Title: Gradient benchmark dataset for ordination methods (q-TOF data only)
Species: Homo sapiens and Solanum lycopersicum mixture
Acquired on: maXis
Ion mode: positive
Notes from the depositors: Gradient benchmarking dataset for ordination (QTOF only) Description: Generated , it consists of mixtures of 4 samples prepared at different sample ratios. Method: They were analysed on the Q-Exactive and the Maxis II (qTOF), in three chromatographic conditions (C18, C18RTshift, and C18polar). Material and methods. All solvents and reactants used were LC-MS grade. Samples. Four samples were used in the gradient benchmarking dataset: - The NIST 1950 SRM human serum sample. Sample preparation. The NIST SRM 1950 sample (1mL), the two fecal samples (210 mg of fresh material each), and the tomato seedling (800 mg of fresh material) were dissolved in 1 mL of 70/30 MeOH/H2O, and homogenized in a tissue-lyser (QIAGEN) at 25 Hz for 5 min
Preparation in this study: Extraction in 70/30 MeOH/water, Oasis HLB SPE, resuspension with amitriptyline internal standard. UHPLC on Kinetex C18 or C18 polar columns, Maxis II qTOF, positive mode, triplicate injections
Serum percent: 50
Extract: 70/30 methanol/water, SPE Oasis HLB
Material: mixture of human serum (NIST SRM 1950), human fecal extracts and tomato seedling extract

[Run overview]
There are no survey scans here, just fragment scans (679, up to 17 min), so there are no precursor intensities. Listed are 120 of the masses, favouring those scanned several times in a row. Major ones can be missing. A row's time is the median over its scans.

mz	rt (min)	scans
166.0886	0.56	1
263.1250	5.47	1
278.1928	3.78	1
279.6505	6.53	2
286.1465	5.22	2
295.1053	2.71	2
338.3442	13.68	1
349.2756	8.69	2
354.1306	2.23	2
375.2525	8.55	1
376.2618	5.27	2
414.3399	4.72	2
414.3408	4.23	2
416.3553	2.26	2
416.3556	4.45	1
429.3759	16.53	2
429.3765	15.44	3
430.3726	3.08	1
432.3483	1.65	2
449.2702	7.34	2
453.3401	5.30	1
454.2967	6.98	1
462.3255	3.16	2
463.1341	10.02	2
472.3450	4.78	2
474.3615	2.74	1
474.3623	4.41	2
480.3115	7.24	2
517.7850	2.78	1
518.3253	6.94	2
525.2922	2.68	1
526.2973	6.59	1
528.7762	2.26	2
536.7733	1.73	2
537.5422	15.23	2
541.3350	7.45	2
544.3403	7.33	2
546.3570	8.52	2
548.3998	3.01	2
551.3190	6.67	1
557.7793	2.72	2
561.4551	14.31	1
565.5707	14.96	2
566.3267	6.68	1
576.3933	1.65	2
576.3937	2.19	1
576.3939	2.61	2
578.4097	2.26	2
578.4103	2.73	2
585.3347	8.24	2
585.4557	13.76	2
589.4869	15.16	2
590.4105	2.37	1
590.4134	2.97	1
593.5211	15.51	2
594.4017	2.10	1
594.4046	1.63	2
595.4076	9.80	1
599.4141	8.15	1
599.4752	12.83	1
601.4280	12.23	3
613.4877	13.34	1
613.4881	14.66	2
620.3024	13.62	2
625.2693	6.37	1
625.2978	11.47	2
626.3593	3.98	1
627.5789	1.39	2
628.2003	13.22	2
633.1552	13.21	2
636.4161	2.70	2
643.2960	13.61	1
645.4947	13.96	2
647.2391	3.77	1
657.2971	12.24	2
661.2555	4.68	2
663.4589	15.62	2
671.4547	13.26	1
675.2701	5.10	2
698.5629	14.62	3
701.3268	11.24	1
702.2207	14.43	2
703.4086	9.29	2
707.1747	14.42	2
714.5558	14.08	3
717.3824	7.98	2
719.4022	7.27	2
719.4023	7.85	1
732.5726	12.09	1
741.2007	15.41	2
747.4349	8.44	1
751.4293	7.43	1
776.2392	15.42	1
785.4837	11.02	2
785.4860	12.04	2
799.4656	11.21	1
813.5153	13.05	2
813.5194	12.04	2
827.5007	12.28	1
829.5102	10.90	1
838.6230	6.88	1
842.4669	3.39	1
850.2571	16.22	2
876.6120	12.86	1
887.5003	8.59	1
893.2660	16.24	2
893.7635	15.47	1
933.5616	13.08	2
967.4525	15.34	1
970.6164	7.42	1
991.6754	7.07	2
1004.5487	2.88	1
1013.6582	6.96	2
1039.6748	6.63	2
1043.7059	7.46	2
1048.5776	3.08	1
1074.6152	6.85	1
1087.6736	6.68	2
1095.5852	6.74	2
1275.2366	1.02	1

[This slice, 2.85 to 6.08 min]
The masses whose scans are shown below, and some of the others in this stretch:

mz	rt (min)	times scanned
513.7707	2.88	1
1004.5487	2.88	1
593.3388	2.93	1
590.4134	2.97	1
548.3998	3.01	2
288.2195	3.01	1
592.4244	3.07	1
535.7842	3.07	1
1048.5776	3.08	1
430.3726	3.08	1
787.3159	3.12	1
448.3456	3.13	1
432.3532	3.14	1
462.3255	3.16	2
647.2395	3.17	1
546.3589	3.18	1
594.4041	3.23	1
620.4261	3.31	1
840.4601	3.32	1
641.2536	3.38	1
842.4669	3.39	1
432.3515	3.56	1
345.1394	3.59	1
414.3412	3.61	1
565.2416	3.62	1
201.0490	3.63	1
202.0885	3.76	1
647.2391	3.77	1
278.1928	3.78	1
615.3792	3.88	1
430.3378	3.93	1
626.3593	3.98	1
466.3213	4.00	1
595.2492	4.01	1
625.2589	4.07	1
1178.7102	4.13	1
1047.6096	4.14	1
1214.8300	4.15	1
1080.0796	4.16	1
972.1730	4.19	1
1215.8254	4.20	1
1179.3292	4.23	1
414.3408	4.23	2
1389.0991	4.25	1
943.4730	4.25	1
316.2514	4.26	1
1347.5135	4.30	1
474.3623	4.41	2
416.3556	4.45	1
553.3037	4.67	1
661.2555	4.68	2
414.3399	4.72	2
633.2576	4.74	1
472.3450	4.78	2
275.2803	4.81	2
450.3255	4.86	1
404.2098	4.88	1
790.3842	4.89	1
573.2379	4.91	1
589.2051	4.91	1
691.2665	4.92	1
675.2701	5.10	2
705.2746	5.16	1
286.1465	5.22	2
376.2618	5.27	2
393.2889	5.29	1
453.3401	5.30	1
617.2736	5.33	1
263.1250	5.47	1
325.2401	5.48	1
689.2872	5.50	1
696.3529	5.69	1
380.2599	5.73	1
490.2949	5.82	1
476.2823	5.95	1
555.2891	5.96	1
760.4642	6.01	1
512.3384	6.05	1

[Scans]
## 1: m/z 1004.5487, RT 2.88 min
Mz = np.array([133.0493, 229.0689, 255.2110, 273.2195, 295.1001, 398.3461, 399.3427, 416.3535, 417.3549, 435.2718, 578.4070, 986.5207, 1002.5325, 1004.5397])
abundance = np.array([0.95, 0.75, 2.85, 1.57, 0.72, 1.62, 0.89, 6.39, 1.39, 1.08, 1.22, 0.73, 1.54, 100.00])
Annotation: Ion C49H82NO20+, likely [M+H]+ of C49H81NO20; structure open. Estimated probability 0.93.
Assigned peaks:
  133.0493 = C5H9O4+
  255.2110 = C19H27+
  295.1001 = C21H13NO+•
  416.3535 = C27H46NO2+
  578.4070 = C33H56NO7+
  1004.5397 = precursor

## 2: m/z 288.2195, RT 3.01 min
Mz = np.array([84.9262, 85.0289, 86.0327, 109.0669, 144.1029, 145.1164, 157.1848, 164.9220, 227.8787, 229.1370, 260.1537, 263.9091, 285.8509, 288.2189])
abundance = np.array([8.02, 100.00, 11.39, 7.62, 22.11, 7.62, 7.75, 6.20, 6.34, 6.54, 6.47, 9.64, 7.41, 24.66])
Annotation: Ion formula C15H30NO4+; adduct and structure open. Estimated probability 0.99.
Assigned peaks:
  85.0289 = C4H5O2+
  144.1029 = C7H14NO2+
  288.2189 = precursor

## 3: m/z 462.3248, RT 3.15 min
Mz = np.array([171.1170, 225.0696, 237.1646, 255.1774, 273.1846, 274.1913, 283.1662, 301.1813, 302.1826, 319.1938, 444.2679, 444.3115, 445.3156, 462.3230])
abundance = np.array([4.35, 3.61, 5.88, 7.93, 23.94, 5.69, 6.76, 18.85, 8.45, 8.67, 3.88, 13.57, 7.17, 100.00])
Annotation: Ion formula C27H44NO5+; adduct and structure open. Estimated probability 0.96.
Assigned peaks:
  171.1170 = C13H15+
  237.1646 = C18H21+
  273.1846 = C18H25O2+
  301.1813 = C19H25O3+
  444.3115 = C27H42NO4+ loss of H2O
  462.3230 = precursor

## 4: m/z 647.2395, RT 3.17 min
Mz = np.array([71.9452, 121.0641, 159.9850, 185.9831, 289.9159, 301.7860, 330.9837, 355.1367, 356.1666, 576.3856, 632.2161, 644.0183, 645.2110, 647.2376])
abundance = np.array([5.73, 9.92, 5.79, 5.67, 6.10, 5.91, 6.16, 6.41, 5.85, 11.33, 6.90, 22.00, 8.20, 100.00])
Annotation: Tentative composition C36H36N2NaO8+. This ion alone may not settle the call.

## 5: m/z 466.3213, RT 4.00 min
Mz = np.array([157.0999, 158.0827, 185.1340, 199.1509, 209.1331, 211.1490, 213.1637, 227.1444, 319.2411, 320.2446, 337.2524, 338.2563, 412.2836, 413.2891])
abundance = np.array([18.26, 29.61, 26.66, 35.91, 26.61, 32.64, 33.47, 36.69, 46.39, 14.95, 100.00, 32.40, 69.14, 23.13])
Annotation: Ion formula C26H44NO6+; adduct and structure open. Estimated probability 1.00.
Assigned peaks:
  209.1331 = C16H17+
  211.1490 = C16H19+
  213.1637 = C16H21+
  227.1444 = C16H19O+
  337.2524 = C24H33O+

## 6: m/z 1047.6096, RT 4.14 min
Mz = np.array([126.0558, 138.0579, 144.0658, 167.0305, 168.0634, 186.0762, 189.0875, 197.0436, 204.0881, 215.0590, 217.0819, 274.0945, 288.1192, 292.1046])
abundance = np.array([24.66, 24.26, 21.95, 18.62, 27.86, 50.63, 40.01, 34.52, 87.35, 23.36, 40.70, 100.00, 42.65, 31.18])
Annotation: Small ions: 144.0658 C6H10NO3+, 126.0558 C6H8NO2+.

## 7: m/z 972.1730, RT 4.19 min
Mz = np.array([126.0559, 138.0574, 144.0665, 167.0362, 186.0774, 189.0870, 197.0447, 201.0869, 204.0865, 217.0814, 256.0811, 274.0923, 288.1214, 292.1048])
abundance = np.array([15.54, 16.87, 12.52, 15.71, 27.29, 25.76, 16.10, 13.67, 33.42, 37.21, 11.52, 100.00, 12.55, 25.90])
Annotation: Small ions: 144.0665 C6H10NO3+, 126.0559 C6H8NO2+.

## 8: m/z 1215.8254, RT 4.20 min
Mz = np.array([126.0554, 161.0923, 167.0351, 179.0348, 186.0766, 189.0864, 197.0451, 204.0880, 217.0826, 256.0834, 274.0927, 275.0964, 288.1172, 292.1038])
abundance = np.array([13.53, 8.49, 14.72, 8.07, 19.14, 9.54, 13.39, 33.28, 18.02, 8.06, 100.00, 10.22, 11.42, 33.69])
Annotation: Small ions: 161.0923 C6H13N2O3+, 126.0554 C6H8NO2+.

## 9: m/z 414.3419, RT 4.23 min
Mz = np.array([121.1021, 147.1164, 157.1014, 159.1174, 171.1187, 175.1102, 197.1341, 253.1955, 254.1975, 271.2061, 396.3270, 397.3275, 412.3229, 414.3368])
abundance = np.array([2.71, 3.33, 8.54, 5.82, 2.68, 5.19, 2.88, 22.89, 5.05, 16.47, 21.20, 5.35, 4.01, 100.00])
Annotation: Solasodine, CC1CCC2(NC1)OC1CC3C4CC=C5CC(O)CCC5(C)C4CCC3(C)C1C2C or a close isomer (C27H43NO2, [M+H]+). Estimated probability 0.94.
Assigned peaks:
  121.1021 = C9H13+
  147.1164 = C11H15+
  157.1014 = C12H13+
  159.1174 = C12H15+
  253.1955 = C19H25+
  271.2061 = C19H27O+
  396.3270 = C27H42NO+ loss of H2O
  414.3368 = precursor
Structure candidates for C27H43NO2 [M+H]+, most likely first:
  Solasodine, CC1CCC2(NC1)OC1CC3C4CC=C5CC(O)CCC5(C)C4CCC3(C)C1C2C, p=0.37
  CC1=C(CCC(C)CN)OC2CC3C4CC=C5CC(O)CCC5(C)C4CCC3(C)C12, p=0.05
  CC1CCC2(NC1)OC1CC3C4CC=C5CC(O)CCC5(C)C4CCC3C1(C)C2C, p=0.03
  CC1CCC2(NC1)OC1CC3C4CCC5CCC=C(O)C5(C)C4CCC3(C)C1C2C, p=0.03
  other, p=0.52

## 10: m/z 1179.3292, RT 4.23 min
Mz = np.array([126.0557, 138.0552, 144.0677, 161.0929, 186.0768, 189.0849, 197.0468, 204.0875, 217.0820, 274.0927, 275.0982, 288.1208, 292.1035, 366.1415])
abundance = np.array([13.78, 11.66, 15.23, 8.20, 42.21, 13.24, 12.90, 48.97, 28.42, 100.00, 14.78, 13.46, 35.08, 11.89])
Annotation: Small ions: 138.0552 C7H8NO2+, 126.0557 C6H8NO2+.

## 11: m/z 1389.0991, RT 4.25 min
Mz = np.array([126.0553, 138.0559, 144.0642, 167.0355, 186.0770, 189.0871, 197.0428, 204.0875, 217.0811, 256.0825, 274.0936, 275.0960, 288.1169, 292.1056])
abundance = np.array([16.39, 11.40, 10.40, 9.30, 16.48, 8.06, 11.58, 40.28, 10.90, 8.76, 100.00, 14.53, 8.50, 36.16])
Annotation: Small ions: 138.0559 C7H8NO2+, 126.0553 C6H8NO2+.

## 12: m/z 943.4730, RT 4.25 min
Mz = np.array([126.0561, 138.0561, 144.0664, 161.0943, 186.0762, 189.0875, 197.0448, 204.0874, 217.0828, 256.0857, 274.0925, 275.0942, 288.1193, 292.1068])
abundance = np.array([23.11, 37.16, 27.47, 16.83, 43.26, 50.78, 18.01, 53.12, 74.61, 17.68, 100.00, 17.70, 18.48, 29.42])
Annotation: Small ions: 144.0664 C6H10NO3+.

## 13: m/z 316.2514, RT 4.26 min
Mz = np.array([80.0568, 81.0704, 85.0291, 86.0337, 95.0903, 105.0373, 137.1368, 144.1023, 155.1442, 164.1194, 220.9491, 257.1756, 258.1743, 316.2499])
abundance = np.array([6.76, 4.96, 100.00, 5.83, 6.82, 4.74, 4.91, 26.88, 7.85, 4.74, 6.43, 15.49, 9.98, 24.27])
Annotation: [M+H]+ of CAR 10:0, C17H33NO4 (rule-based lipid annotation).
Assigned peaks:
  81.0704 = C6H9+
  85.0291 = C4H5O2+
  144.1023 = C7H14NO2+
  155.1442 = C10H19O+
  257.1756 = C14H25O4+ loss of C3H9N
  316.2499 = precursor

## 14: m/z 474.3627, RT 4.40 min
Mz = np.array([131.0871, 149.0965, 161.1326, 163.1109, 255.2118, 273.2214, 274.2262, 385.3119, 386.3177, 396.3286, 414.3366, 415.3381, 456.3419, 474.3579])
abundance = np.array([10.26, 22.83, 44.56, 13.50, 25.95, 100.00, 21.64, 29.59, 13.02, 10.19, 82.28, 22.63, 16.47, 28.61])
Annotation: Ion formula C29H48NO4+; adduct and structure open. Estimated probability 0.99. Likely class: Steroids and steroid derivatives.
Assigned peaks:
  149.0965 = C10H13O+
  161.1326 = C12H17+
  255.2118 = C19H27+
  273.2214 = C19H29O+
  385.3119 = C26H41O2+ loss of C3H7NO2
  396.3286 = C27H42NO+ loss of C2H6O3
  414.3366 = C27H44NO2+ loss of C2H4O2
  474.3579 = precursor

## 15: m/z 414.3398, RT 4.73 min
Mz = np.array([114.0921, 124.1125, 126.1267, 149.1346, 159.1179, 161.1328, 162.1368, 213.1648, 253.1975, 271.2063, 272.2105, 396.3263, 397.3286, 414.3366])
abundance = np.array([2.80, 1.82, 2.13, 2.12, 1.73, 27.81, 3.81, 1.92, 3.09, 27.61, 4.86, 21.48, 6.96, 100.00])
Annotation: [M+H]+ of C27H43NO2; best candidate, uncertain: Solasodine, CC1CCC2(NC1)OC1CC3C4CC=C5CC(O)CCC5(C)C4CCC3(C)C1C2C. Estimated probability 0.60.
Assigned peaks:
  114.0921 = C6H12NO+
  124.1125 = C8H14N+
  159.1179 = C12H15+
  161.1328 = C12H17+
  213.1648 = C16H21+
  271.2063 = C19H27O+
  396.3263 = C27H42NO+ loss of H2O
  414.3366 = precursor
Structure candidates for C27H43NO2 [M+H]+, most likely first:
  Solasodine, CC1CCC2(NC1)OC1CC3C4CC=C5CC(O)CCC5(C)C4CCC3(C)C1C2C, p=0.60
  CC1CCC2(NC1)OC1CC3C4CCC5CCC=C(O)C5(C)C4CCC3(C)C1C2C, p=0.06
  other, p=0.34

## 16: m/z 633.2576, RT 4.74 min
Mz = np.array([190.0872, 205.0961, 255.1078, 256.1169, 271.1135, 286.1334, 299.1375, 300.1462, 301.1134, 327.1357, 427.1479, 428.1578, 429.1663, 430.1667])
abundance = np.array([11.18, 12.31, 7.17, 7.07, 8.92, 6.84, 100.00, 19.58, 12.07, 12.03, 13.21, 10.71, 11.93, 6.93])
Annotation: Tentative composition C33H37N4O9+. Estimated probability 0.66.
Assigned peaks:
  190.0872 = C11H12NO2+
  255.1078 = C9H19O8+
  286.1334 = C19H16N3+
  299.1375 = C14H21NO6+•
  300.1462 = C14H22NO6+
  327.1357 = C18H19N2O4+
  427.1479 = C17H23N4O9+
  428.1578 = C22H24N2O7+•
  429.1663 = C22H25N2O7+
  430.1667 = C26H24NO5+

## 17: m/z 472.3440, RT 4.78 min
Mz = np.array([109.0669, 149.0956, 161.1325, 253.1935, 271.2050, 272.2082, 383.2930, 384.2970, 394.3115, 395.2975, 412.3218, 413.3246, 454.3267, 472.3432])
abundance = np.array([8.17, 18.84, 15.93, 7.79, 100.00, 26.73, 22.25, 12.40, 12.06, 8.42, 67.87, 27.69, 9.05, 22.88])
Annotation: Small ions: 161.1325 C12H17+.

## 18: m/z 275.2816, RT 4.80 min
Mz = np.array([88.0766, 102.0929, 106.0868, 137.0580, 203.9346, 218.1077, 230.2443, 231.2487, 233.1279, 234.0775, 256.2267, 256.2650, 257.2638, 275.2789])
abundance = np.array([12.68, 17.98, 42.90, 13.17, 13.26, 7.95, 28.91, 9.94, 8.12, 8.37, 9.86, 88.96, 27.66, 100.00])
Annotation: Small ions: 88.0766 C4H10NO+.

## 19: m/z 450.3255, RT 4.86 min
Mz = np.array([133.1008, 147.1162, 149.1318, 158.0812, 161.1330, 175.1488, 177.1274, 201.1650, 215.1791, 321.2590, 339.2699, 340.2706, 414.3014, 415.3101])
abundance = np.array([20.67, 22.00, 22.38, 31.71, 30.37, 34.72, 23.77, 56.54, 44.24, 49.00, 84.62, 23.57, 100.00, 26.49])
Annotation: [M+H]+ of C26H43NO5; best candidate, uncertain: Glycoursodeoxycholic acid, CC(CCC(=O)NCC(=O)O)C1CCC2C3C(O)CC4CC(O)CCC4(C)C3CCC12C. Estimated probability 0.68.
Assigned peaks:
  133.1008 = C10H13+
  158.0812 = C7H12NO3+
  161.1330 = C12H17+
  175.1488 = C13H19+
  177.1274 = C12H17O+
  201.1650 = C15H21+
  215.1791 = C16H23+
  321.2590 = C24H33+
  339.2699 = C24H35O+
  414.3014 = C26H40NO3+ loss of 2 H2O
  415.3101 = C26H41NO3+•
Structure candidates for C26H43NO5 [M+H]+, most likely first:
  Glycoursodeoxycholic acid, CC(CCC(=O)NCC(=O)O)C1CCC2C3C(O)CC4CC(O)CCC4(C)C3CCC12C, p=0.68
  glycodeoxycholic acid, CC(CCC(=O)NCC(=O)O)C1CCC2C3CCC4CC(O)CCC4(C)C3CC(O)C12C, p=0.03
  other, p=0.29

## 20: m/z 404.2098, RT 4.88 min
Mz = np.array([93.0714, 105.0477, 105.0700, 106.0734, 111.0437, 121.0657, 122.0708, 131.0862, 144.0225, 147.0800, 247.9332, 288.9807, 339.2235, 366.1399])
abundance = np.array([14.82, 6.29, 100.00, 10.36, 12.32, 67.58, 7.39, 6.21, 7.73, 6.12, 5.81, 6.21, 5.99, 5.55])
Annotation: Tentative composition C22H30NO6+. Estimated probability 0.53.
Assigned peaks:
  105.0700 = C8H9+
  111.0437 = C6H7O2+
  121.0657 = C8H9O+
  131.0862 = C10H11+
  147.0800 = C10H11O+

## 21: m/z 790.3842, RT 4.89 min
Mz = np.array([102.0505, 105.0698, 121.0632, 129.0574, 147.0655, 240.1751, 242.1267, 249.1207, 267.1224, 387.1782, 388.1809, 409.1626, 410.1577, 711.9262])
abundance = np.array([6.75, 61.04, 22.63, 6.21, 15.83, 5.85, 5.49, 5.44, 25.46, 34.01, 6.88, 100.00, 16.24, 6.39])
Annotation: Tentative composition C44H56NO12+. This ion alone may not settle the call.

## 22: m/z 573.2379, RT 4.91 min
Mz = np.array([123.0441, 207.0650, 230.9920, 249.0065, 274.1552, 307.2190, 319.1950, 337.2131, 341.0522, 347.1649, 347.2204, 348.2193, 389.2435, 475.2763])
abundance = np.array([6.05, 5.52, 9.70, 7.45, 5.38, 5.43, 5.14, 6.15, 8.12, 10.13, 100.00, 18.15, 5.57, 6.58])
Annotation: A weak lead: SQMG 16:3, C25H42O11S, [M+Na]+. This ion alone may not settle the call. Estimated probability 0.76.
Assigned peaks:
  123.0441 = C7H7O2+
  207.0650 = C11H11O4+
  249.0065 = C8H9O7S+
  319.1950 = C16H31O4S+
  341.0522 = C9H18NaO10S+
  347.1649 = C18H28NaO3S+
  347.2204 = C19H32NaO4+

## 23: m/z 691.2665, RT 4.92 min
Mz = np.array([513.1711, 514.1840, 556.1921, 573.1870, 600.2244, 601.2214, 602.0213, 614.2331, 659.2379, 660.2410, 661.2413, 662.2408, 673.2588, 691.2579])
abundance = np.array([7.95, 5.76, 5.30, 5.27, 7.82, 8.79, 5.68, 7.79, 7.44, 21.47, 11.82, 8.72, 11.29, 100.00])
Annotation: Tentative composition C32H44NaO15+. This scan alone may not settle the call.

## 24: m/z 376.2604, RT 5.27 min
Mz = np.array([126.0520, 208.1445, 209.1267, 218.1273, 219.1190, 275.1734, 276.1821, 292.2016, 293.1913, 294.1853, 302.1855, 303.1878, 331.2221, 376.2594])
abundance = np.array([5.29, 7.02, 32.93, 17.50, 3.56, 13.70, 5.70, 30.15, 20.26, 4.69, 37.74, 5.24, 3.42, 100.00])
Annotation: No annotation.

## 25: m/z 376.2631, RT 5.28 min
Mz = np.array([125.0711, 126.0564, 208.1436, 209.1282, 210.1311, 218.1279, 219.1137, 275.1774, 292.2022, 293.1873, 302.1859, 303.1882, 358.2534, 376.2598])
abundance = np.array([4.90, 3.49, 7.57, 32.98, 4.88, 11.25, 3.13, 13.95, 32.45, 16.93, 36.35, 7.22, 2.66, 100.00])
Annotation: Ion formula C21H34N3O3+; adduct and structure open. Estimated probability 0.94.
Assigned peaks:
  125.0711 = C6H9N2O+
  209.1282 = C11H17N2O2+
  219.1137 = C12H15N2O2+
  275.1774 = C16H23N2O2+
  292.2022 = C16H26N3O2+ loss of C5H8O
  293.1873 = C16H25N2O3+ loss of C5H9N
  302.1859 = C17H24N3O2+ loss of C4H10O
  376.2598 = precursor

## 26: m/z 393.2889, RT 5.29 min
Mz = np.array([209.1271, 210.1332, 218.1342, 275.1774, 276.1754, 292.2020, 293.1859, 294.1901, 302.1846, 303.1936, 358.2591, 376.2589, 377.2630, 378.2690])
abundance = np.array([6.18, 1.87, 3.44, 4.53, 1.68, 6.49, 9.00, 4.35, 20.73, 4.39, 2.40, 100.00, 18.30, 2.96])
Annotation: Tentatively CC(C)(C)C(=O)Nc1cc(NC(=O)C(C)(C)C)cc(NC(=O)C(C)(C)C)c1 or a related isomer (C21H33N3O3, [M+NH4]+). Estimated probability 0.52.
Assigned peaks:
  275.1774 = C16H23N2O2+
  292.2020 = C16H26N3O2+
  293.1859 = C16H25N2O3+
  376.2589 = C21H34N3O3+ loss of NH3
Structure candidates for C21H33N3O3 [M+NH4]+, most likely first:
  CC(C)(C)C(=O)Nc1cc(NC(=O)C(C)(C)C)cc(NC(=O)C(C)(C)C)c1, p=0.38
  N-[3,5-bis(2-methylbutanoylamino)phenyl]-2-methylbutanamide, CCC(C)C(=O)Nc1cc(NC(=O)C(C)CC)cc(NC(=O)C(C)CC)c1, p=0.05
  other, p=0.57

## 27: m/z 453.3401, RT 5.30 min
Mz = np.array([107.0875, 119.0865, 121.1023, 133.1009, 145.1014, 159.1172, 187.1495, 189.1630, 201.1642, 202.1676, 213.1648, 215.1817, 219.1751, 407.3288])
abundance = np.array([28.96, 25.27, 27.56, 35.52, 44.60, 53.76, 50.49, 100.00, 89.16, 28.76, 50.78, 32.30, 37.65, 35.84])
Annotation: Ion formula C30H45O3+; adduct and structure open. Estimated probability 1.00.
Assigned peaks:
  119.0865 = C9H11+
  121.1023 = C9H13+
  133.1009 = C10H13+
  145.1014 = C11H13+
  159.1172 = C12H15+
  187.1495 = C14H19+
  201.1642 = C15H21+
  213.1648 = C16H21+
  219.1751 = C15H23O+

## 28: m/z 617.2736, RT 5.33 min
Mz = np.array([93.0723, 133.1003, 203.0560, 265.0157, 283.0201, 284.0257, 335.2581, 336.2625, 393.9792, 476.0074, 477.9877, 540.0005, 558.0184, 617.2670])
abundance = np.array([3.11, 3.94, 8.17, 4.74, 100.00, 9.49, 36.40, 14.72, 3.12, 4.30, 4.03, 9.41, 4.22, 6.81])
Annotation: A weak lead: LPI 18:3, C27H47O12P, [M+Na]+. Estimated probability 0.58.
Assigned peaks:
  203.0560 = C8H11O6+
  283.0201 = C6H13NaO9P+
  617.2670 = precursor

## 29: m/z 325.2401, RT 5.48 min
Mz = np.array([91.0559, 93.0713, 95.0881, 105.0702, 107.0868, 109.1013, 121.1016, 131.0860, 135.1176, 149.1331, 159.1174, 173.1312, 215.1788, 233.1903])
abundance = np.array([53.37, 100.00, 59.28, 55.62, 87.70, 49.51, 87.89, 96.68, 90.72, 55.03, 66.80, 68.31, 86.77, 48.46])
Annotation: Ion formula C19H33O4+; adduct and structure open. Estimated probability 1.00.
Assigned peaks:
  105.0702 = C8H9+
  107.0868 = C8H11+
  109.1013 = C8H13+
  121.1016 = C9H13+
  131.0860 = C10H11+
  135.1176 = C10H15+
  149.1331 = C11H17+
  159.1174 = C12H15+
  233.1903 = C16H25O+ loss of C3H8O3

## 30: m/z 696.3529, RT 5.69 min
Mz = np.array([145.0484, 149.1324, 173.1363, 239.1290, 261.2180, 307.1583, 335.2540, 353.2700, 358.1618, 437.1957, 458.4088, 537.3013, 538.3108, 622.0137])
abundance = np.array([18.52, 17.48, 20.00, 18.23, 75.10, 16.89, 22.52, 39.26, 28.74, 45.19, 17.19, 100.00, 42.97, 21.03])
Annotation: Small ions: 149.1324 C11H17+.

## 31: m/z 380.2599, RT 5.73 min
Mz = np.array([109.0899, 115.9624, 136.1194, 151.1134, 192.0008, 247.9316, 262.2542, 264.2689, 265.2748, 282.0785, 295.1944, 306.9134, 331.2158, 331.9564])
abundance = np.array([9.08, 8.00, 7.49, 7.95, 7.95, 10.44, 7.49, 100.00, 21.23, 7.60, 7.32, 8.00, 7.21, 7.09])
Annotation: Ion formula C18H39NO5P+; adduct and structure open. Some main peaks are unassigned, so the spectrum may be mixed.

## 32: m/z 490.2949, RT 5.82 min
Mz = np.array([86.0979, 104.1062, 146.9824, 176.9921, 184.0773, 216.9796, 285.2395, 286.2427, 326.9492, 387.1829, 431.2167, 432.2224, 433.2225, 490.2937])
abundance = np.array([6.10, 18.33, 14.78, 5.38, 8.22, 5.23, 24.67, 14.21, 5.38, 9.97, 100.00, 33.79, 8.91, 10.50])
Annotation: A weak lead: LPC 14:0, C22H46NO7P, [M+Na]+. This ion alone may not settle the call. Estimated probability 0.52.
Assigned peaks:
  146.9824 = C2H5NaO4P+
  176.9921 = C3H7NaO5P+
  431.2167 = C19H37NaO7P+ loss of C3H9N
  490.2937 = precursor

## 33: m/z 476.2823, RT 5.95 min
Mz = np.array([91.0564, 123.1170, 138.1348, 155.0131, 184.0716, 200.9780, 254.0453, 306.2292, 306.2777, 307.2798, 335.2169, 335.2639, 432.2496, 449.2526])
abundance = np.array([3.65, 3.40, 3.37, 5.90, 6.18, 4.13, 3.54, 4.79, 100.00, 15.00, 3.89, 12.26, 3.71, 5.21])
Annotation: Tentative composition C23H43NO7P+. This scan alone may not settle the call.

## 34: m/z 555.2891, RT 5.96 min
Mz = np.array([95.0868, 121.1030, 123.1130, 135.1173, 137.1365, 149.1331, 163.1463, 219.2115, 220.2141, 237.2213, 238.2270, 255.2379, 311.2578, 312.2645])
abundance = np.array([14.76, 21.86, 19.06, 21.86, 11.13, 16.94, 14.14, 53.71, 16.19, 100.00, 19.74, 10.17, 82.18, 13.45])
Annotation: Small ions: 149.1331 C11H17+, 135.1173 C10H15+.

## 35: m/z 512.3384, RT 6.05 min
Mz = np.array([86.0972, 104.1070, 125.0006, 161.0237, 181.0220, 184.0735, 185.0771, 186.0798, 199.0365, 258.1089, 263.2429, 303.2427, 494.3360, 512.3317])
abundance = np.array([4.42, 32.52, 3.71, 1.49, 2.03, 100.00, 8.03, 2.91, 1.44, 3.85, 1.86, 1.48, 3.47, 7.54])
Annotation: A weak lead: LPC 16:0;O, C24H50NO8P, [M+H]+. Estimated probability 0.94.
Assigned peaks:
  86.0972 = C5H12N+
  104.1070 = C5H14NO+
  184.0735 = C5H15NO4P+
  512.3317 = precursor

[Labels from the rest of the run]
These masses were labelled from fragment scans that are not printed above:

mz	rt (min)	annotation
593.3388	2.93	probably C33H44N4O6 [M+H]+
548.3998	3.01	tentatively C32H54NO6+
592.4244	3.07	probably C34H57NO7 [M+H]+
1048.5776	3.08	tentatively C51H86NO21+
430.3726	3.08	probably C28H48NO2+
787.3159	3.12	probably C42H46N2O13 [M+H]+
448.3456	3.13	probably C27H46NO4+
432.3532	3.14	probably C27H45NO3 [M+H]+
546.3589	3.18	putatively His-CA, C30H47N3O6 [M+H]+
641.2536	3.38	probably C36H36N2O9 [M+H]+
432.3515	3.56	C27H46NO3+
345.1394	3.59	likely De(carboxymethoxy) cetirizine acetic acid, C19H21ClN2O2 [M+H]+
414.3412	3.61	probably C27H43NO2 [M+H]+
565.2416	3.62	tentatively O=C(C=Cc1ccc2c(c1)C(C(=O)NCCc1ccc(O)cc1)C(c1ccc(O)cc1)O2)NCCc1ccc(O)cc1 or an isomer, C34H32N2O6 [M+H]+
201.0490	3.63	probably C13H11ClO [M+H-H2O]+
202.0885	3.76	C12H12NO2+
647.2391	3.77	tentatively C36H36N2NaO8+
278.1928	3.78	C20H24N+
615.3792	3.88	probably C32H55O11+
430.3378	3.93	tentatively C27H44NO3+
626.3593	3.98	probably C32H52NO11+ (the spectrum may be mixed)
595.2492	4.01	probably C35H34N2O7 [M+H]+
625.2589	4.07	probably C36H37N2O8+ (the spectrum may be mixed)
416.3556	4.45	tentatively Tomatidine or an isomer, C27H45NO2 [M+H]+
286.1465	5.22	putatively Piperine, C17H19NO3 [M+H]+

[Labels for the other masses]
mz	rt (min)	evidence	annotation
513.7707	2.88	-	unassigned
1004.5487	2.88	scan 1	probably C49H81NO20 [M+H]+
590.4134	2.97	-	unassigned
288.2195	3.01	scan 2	C15H30NO4+
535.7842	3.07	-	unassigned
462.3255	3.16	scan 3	C27H44NO5+
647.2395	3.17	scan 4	tentatively C36H36N2NaO8+
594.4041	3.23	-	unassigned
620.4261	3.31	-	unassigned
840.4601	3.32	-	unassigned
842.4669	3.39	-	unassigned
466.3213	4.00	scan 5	C26H44NO6+
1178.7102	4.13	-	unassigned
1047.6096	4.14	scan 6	unassigned
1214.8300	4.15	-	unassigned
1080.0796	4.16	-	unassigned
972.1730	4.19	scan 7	unassigned
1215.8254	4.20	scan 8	unassigned
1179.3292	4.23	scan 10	unassigned
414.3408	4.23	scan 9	Solasodine or an isomer, C27H43NO2 [M+H]+
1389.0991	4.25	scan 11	unassigned
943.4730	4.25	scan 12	unassigned
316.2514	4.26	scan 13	CAR 10:0, C17H33NO4 [M+H]+
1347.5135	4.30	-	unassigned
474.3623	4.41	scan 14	C29H48NO4+
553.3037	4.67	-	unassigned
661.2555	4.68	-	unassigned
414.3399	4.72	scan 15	tentatively Solasodine, C27H43NO2 [M+H]+
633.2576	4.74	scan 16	tentatively C33H37N4O9+
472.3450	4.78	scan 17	unassigned
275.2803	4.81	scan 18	unassigned
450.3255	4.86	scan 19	tentatively Glycoursodeoxycholic acid, C26H43NO5 [M+H]+
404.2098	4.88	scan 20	tentatively C22H30NO6+
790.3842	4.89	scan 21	tentatively C44H56NO12+
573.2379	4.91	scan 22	tentatively SQMG 16:3, C25H42O11S [M+Na]+
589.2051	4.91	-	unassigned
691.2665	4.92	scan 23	tentatively C32H44NaO15+
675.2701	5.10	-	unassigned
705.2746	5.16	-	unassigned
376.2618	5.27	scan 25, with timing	probably [M+H]+ of the molecule that gives 393.2889 (C21H33N3O3), usually a lab contaminant
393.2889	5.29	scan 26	tentatively CC(C)(C)C(=O)Nc1cc(NC(=O)C(C)(C)C)cc(NC(=O)C(C)(C)C)c1 or an isomer, C21H33N3O3 [M+NH4]+, usually a lab contaminant
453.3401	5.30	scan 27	C30H45O3+
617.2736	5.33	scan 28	tentatively LPI 18:3, C27H47O12P [M+Na]+
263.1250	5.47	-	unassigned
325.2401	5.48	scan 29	C19H33O4+
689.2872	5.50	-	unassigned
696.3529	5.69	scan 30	unassigned
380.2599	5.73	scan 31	probably C18H39NO5P+ (the spectrum may be mixed)
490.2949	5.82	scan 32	tentatively LPC 14:0, C22H46NO7P [M+Na]+
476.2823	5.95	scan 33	tentatively C23H43NO7P+
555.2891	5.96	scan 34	unassigned
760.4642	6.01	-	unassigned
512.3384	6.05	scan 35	tentatively LPC 16:0;O, C24H50NO8P [M+H]+

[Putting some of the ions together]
- At 5.29 min, 2 masses probably come from one molecule, tentatively CC(C)(C)C(=O)Nc1cc(NC(=O)C(C)(C)C)cc(NC(=O)C(C)(C)C)c1 or an isomer (C21H33N3O3), usually a lab contaminant: 393.2889 [M+NH4]+ and 376.2618 [M+H]+.